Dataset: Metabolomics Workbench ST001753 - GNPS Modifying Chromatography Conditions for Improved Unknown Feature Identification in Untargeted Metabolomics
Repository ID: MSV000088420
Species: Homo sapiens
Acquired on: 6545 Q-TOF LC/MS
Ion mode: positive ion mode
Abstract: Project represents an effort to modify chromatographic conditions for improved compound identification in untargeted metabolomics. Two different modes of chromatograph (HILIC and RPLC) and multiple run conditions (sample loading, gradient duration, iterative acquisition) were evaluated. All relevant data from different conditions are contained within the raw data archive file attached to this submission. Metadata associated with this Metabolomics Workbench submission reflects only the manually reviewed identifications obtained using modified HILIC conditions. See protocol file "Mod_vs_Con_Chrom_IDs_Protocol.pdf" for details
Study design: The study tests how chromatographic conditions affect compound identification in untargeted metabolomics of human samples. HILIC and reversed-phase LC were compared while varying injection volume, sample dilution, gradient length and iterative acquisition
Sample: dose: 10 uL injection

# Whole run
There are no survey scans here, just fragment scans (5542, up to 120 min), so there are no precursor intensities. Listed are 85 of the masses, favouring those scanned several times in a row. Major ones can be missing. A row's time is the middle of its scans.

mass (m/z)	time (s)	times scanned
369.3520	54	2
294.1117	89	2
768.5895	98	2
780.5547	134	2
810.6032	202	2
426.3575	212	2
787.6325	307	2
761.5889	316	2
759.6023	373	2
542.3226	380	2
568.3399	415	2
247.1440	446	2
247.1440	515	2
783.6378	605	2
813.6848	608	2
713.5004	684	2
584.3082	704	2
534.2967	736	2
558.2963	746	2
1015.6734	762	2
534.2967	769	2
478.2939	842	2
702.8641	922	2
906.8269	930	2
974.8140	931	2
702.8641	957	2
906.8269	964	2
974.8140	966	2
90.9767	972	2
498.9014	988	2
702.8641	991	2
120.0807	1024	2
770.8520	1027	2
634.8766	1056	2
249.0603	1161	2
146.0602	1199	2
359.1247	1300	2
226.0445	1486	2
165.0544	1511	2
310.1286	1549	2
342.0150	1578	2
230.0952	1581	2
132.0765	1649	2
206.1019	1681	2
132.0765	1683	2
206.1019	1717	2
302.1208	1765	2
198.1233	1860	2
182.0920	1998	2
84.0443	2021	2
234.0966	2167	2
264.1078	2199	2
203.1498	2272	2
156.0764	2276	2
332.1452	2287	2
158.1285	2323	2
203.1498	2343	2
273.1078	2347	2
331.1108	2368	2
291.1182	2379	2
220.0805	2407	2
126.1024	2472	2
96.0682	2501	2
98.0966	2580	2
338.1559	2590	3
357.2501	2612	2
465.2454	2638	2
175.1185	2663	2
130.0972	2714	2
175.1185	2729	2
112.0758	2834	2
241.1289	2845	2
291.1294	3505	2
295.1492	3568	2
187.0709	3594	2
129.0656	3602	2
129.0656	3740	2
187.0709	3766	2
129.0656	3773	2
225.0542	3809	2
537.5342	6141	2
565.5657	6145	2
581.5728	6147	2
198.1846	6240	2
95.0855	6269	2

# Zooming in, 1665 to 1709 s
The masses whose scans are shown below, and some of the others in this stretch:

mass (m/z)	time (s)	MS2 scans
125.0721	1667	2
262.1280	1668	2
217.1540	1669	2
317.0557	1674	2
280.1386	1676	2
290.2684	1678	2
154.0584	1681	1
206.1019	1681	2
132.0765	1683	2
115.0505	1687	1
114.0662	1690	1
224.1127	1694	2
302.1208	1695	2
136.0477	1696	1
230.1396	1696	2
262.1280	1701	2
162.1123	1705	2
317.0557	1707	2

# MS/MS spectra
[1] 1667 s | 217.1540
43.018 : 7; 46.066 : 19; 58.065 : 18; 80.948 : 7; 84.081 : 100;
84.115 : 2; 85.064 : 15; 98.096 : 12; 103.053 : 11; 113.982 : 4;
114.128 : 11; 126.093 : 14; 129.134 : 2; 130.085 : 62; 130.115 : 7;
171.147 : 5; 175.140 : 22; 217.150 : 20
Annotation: [M+H]+ of C10H20N2O3; best candidate, uncertain: N2-acetyl,N6,N6-dimethyllysine, CC(=O)NC(CCCCN(C)C)C(=O)O. Class: Carboxylic acids and derivatives.
Possible structures for C10H20N2O3 [M+H]+ (probability):
  N2-acetyl,N6,N6-dimethyllysine, CC(=O)NC(CCCCN(C)C)C(=O)O, p=0.66
  none of these, p=0.34
Fragment ions:
  43.018: C2H3O+
  46.066: C2H8N+
  58.065: C3H8N+
  84.081: C5H10N+
  85.064: C5H9O+
  98.096: C6H12N+
  103.053: C8H7+
  114.128: C7H16N+

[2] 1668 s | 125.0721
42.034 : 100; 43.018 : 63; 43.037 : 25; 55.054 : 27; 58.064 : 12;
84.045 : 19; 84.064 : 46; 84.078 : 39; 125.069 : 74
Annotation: Low-mass fragments fit 84.045 C4H6NO+, 55.054 C4H7+, 43.018 C2H3O+, 42.034 C2H4N+. Commonly read as 84.045 (glutamate or glutamine fragment), though other structures fit. No confident formula. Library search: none.

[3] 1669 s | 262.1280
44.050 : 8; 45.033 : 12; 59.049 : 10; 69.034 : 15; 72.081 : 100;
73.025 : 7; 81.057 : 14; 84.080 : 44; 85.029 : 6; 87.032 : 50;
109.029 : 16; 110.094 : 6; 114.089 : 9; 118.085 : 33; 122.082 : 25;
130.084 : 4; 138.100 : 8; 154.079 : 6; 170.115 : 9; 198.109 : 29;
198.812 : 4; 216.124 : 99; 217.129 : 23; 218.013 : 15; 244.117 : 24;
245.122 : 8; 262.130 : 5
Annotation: Likely formula C11H19NO6 ([M+H]+, ion C11H20NO6+).
Fragment ions:
  44.050: C2H6N+
  45.033: C2H5O+
  59.049: C3H7O+
  69.034: C4H5O+
  72.081: C4H10N+
  84.080: C5H10N+
  85.029: C4H5O2+
  109.029: C6H5O2+
  122.082: C4H12NO3+
  216.124: C10H18NO4+ loss of CH2O2
  244.117: C11H18NO5+ loss of H2O
  262.130: C11H20NO6+ (precursor)

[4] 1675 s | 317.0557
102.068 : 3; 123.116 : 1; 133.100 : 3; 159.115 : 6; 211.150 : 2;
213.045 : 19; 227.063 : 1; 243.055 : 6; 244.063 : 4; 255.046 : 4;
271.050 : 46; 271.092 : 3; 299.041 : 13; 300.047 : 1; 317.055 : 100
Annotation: Precursor loses CH2O2 to 271.050, C2H2O3 to 243.055. Tentative formulas, best first: C13H14N2NaO4S+ 0.15. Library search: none.

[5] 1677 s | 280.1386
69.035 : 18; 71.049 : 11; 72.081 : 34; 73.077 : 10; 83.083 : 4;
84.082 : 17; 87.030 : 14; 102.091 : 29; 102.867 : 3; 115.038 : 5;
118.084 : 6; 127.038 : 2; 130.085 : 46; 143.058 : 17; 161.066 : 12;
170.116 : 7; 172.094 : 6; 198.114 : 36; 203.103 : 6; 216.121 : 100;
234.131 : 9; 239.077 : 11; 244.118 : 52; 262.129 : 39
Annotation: Likely formula C11H21NO7 ([M+H]+, ion C11H22NO7+).
Possible structures for C11H21NO7 [M+H]+ (probability):
  CC(C)C(NCC(=O)C(O)C(O)C(O)CO)C(=O)O, p=0.22
  N-(1-Deoxy-1-fructosyl)valine, CC(C)C(NCC1(O)OC(CO)C(O)C1O)C(=O)O, p=0.20
  N-(1-deoxy-fructopyranos-1-yl)-valine betaine, CC(C)C(NCC1(O)OCC(O)C(O)C1O)C(=O)O, p=0.19
  CC(C)C(NC(C=O)C(O)C(O)C(O)CO)C(=O)O, p=0.08
  none of these, p=0.31
Fragment ions:
  71.049: C4H7O+
  72.081: C4H10N+
  84.082: C5H10N+
  102.091: C5H12NO+
  115.038: C5H7O3+
  170.116: C9H16NO2+
  216.121: C10H18NO4+ loss of CH2O2 + H2O
  244.118: C11H18NO5+ loss of 2 H2O
  262.129: C11H20NO6+ loss of H2O

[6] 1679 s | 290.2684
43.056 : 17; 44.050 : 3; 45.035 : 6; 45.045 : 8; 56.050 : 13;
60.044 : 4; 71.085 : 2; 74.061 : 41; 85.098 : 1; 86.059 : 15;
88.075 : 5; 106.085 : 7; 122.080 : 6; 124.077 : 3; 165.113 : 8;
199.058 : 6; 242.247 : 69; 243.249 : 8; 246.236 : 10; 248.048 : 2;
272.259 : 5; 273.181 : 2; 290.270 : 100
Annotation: Likely formula C16H35NO3 ([M+H]+, ion C16H36NO3+).
Possible structures for C16H35NO3 [M+H]+ (probability):
  N,N-bis(2-hydroxyethyl)dodecan-1-amine oxide, CCCCCCCCCCCC[N+]([O-])(CCO)CCO, p=0.38
  none of these, p=0.62
Fragment ions:
  45.035: C2H5O+
  56.050: C3H6N+
  60.044: C2H6NO+
  74.061: C3H8NO+
  86.059: C4H8NO+
  88.075: C4H10NO+
  122.080: C4H12NO3+
  242.247: C15H32NO+ loss of CH4O2
  272.259: C16H34NO2+ loss of H2O
  290.270: C16H36NO3+ (precursor)

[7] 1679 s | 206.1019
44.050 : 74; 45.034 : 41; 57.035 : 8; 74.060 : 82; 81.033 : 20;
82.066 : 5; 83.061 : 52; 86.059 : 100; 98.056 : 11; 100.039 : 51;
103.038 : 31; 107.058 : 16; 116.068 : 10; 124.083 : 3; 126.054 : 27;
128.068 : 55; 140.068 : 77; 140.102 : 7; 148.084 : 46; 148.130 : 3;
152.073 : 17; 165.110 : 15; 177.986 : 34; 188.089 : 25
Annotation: Likely formula C8H15NO5 ([M+H]+, ion C8H16NO5+).
Possible structures for C8H15NO5 [M+H]+ (probability):
  2-(Acetylamino)-2,6-Dideoxy-Alpha-Galactopyranose, CC(=O)NC1C(O)OC(C)C(O)C1O, p=0.27
  none of these, p=0.73
Fragment ions:
  44.050: C2H6N+
  45.034: C2H5O+
  57.035: C3H5O+
  74.060: C3H8NO+
  81.033: C5H5O+
  82.066: C5H8N+
  86.059: C4H8NO+
  100.039: C4H6NO2+
  103.038: C4H7O3+
  126.054: C6H8NO2+

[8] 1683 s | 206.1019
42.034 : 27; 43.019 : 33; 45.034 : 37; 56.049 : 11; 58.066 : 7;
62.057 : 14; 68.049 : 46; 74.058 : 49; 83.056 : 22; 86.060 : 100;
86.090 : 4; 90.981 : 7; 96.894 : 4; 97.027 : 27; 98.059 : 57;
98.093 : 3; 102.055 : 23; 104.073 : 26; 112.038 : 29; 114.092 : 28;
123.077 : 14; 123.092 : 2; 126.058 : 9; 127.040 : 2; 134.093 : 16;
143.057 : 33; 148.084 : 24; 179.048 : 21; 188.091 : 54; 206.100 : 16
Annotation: Composition C8H16NO5+; not identified further.
Fragment ions:
  42.034: C2H4N+
  45.034: C2H5O+
  56.049: C3H6N+
  58.066: C3H8N+
  68.049: C4H6N+
  86.060: C4H8NO+
  97.027: C5H5O2+
  98.059: C5H8NO+
  102.055: C4H8NO2+
  114.092: C6H12NO+ loss of C2H4O4
  188.091: C8H14NO4+ loss of H2O
  206.100: C8H16NO5+ (precursor)

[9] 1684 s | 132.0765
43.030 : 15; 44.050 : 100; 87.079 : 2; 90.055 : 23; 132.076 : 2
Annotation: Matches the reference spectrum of Creatine. Formula C4H9N3O2, ion [M+H]+, structure CN(CC(=O)O)C(=N)N.
Fragment ions:
  44.050: C2H6N+ loss of C2H4N2O2
  90.055: C3H8NO2+ loss of CH2N2
  132.076: C4H10N3O2+ (precursor)

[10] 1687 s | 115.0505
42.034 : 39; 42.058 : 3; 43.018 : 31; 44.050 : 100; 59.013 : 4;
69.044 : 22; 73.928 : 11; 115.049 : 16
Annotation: Composition C4H7N2O2+; not identified further.
Fragment ions:
  42.034: C2H4N+ loss of C2H3NO2
  43.018: C2H3O+ loss of C2H4N2O
  44.050: C2H6N+ loss of C2HNO2
  59.013: C2H3O2+ loss of C2H4N2
  69.044: C3H5N2+ loss of CH2O2
  115.049: C4H7N2O2+ (precursor)

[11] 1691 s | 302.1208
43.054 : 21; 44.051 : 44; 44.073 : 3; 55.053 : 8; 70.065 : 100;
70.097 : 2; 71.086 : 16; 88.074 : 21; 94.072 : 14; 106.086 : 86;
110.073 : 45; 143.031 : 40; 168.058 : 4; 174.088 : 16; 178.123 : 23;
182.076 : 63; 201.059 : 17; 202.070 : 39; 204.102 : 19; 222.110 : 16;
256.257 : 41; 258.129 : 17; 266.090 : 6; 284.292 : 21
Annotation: Likely formula C11H21NO7 ([M+Na]+, ion C11H21NNaO7+). A better scan would help confirm this.
Possible structures for C11H21NO7 [M+Na]+ (probability):
  CC(C)C(NC(C=O)C(O)C(O)C(O)CO)C(=O)O, p=0.12
  N-(1-deoxy-fructopyranos-1-yl)-valine betaine, CC(C)C(NCC1(O)OCC(O)C(O)C1O)C(=O)O, p=0.04
  none of these, p=0.84
Fragment ions:
  43.054: C3H7+
  44.051: C2H6N+
  55.053: C4H7+
  70.065: C4H8N+
  71.086: C5H11+
  88.074: C4H10NO+
  106.086: C4H12NO2+
  143.031: C4H8NaO4+
  222.110: C10H17NNaO3+ loss of CH4O4
  258.129: C10H21NNaO5+ loss of CO2

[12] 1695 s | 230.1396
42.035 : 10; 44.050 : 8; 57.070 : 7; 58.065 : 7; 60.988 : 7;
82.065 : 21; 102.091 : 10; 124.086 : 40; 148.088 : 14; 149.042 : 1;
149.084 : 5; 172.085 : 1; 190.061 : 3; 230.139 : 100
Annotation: Best ion formula, uncertain: C12H16N5+.
Fragment ions:
  42.035: C2H4N+
  44.050: C2H6N+
  57.070: C4H9+
  58.065: C3H8N+
  82.065: C5H8N+
  124.086: C6H10N3+
  148.088: C8H10N3+ loss of C4H6N2
  230.139: C12H16N5+ (precursor)

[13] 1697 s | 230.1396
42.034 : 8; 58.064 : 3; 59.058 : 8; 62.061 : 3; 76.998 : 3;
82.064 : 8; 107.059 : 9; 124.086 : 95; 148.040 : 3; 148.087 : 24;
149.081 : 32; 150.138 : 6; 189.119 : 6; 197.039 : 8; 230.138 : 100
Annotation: Composition C12H16N5+; not identified further. Class: Diazines.
Fragment ions:
  42.034: C2H4N+
  82.064: C5H8N+
  124.086: C6H10N3+
  148.087: C8H10N3+ loss of C4H6N2
  149.081: C7H9N4+ loss of C5H7N
  230.138: C12H16N5+ (precursor)

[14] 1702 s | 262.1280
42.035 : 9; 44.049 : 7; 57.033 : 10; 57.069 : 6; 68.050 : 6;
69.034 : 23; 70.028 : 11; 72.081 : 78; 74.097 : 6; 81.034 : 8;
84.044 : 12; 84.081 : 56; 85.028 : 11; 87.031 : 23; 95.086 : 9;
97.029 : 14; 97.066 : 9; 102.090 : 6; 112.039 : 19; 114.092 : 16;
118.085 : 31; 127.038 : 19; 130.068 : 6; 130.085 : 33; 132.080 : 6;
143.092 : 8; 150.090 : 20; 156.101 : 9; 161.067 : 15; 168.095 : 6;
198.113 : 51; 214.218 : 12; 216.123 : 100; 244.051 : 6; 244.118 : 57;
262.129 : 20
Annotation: Composition C11H20NO6+; not identified further. Class: Carboxylic acids and derivatives.
Possible structures for C11H21NO7 [M+H-H2O]+ (probability):
  N-(1-Deoxy-1-fructosyl)valine, CC(C)C(NCC1(O)OC(CO)C(O)C1O)C(=O)O, p=0.15
  CC(C)C(NCC(=O)C(O)C(O)C(O)CO)C(=O)O, p=0.10
  N-(1-deoxy-fructopyranos-1-yl)-valine betaine, CC(C)C(NCC1(O)OCC(O)C(O)C1O)C(=O)O, p=0.04
  none of these, p=0.71
Fragment ions:
  42.035: C2H4N+
  44.049: C2H6N+
  57.033: C3H5O+
  57.069: C4H9+
  68.050: C4H6N+
  69.034: C4H5O+
  70.028: C3H4NO+
  72.081: C4H10N+
  74.097: C4H12N+
  81.034: C5H5O+
  84.044: C4H6NO+
  84.081: C5H10N+
  85.028: C4H5O2+
  95.086: C7H11+
  97.029: C5H5O2+
  102.090: C5H12NO+
  112.039: C5H6NO2+
  114.092: C6H12NO+
  127.038: C6H7O3+
  130.085: C6H12NO2+
  132.080: C9H10N+
  150.090: C9H12NO+
  156.101: C8H14NO2+
  198.113: C10H16NO3+ loss of CH2O2 + H2O
  216.123: C10H18NO4+ loss of CH2O2
  244.118: C11H18NO5+ loss of H2O
  262.129: C11H20NO6+ (precursor)

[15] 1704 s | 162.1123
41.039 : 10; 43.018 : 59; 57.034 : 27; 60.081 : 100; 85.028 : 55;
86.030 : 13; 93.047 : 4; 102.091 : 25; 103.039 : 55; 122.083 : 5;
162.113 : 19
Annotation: Composition C7H16NO3+; not identified further.
Fragment ions:
  41.039: C3H5+
  43.018: C2H3O+
  57.034: C3H5O+
  60.081: C3H10N+
  85.028: C4H5O2+
  102.091: C5H12NO+ loss of C2H4O2
  103.039: C4H7O3+ loss of C3H9N
  162.113: C7H16NO3+ (precursor)

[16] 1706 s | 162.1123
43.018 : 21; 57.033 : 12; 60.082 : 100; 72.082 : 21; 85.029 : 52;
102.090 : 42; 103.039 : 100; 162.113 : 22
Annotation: Composition C7H16NO3+; not identified further.
Fragment ions:
  43.018: C2H3O+
  57.033: C3H5O+
  60.082: C3H10N+
  72.082: C4H10N+ loss of C3H6O3
  85.029: C4H5O2+
  102.090: C5H12NO+ loss of C2H4O2
  103.039: C4H7O3+ loss of C3H9N
  162.113: C7H16NO3+ (precursor)

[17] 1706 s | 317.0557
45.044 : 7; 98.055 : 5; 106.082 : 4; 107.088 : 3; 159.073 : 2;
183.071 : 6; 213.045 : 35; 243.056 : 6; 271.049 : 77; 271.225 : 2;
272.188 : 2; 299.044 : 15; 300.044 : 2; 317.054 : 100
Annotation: Precursor loses H2O to 299.044, CH2O2 to 271.049. Tentative formulas, best first: C13H14N2NaO4S+ 0.11. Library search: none.

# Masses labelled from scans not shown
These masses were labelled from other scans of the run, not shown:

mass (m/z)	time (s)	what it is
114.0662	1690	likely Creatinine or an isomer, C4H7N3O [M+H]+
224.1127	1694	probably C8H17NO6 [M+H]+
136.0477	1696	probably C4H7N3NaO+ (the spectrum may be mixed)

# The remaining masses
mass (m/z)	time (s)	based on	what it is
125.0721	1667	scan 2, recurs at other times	unlabelled (perhaps background, or a peak's tail)
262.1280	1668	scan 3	probably C11H19NO6 [M+H]+
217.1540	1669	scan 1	tentatively N2-acetyl,N6,N6-dimethyllysine, C10H20N2O3 [M+H]+
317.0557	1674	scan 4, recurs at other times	unlabelled (perhaps background, or a peak's tail)
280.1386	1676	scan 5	probably C11H21NO7 [M+H]+
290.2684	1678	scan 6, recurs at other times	probably C16H35NO3 [M+H]+ (perhaps background, or a peak's tail)
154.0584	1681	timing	probably [M+Na]+ of the molecule that gives 132.0765 (putatively Creatine)
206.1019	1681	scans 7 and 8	probably C8H15NO5 [M+H]+
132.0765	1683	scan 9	putatively Creatine, C4H9N3O2 [M+H]+
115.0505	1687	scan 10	C4H7N2O2+
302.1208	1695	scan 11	probably C11H21NO7 [M+Na]+
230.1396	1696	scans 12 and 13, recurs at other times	tentatively C12H16N5+ (perhaps background, or a peak's tail)
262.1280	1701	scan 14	C11H20NO6+
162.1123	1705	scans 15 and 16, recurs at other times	C7H16NO3+ (perhaps background, or a peak's tail)
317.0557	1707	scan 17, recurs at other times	unlabelled (perhaps background, or a peak's tail)

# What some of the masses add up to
- At 1683 s, 2 masses probably come from one molecule, putatively Creatine (C4H9N3O2): 132.0765 [M+H]+ and 154.0584 [M+Na]+.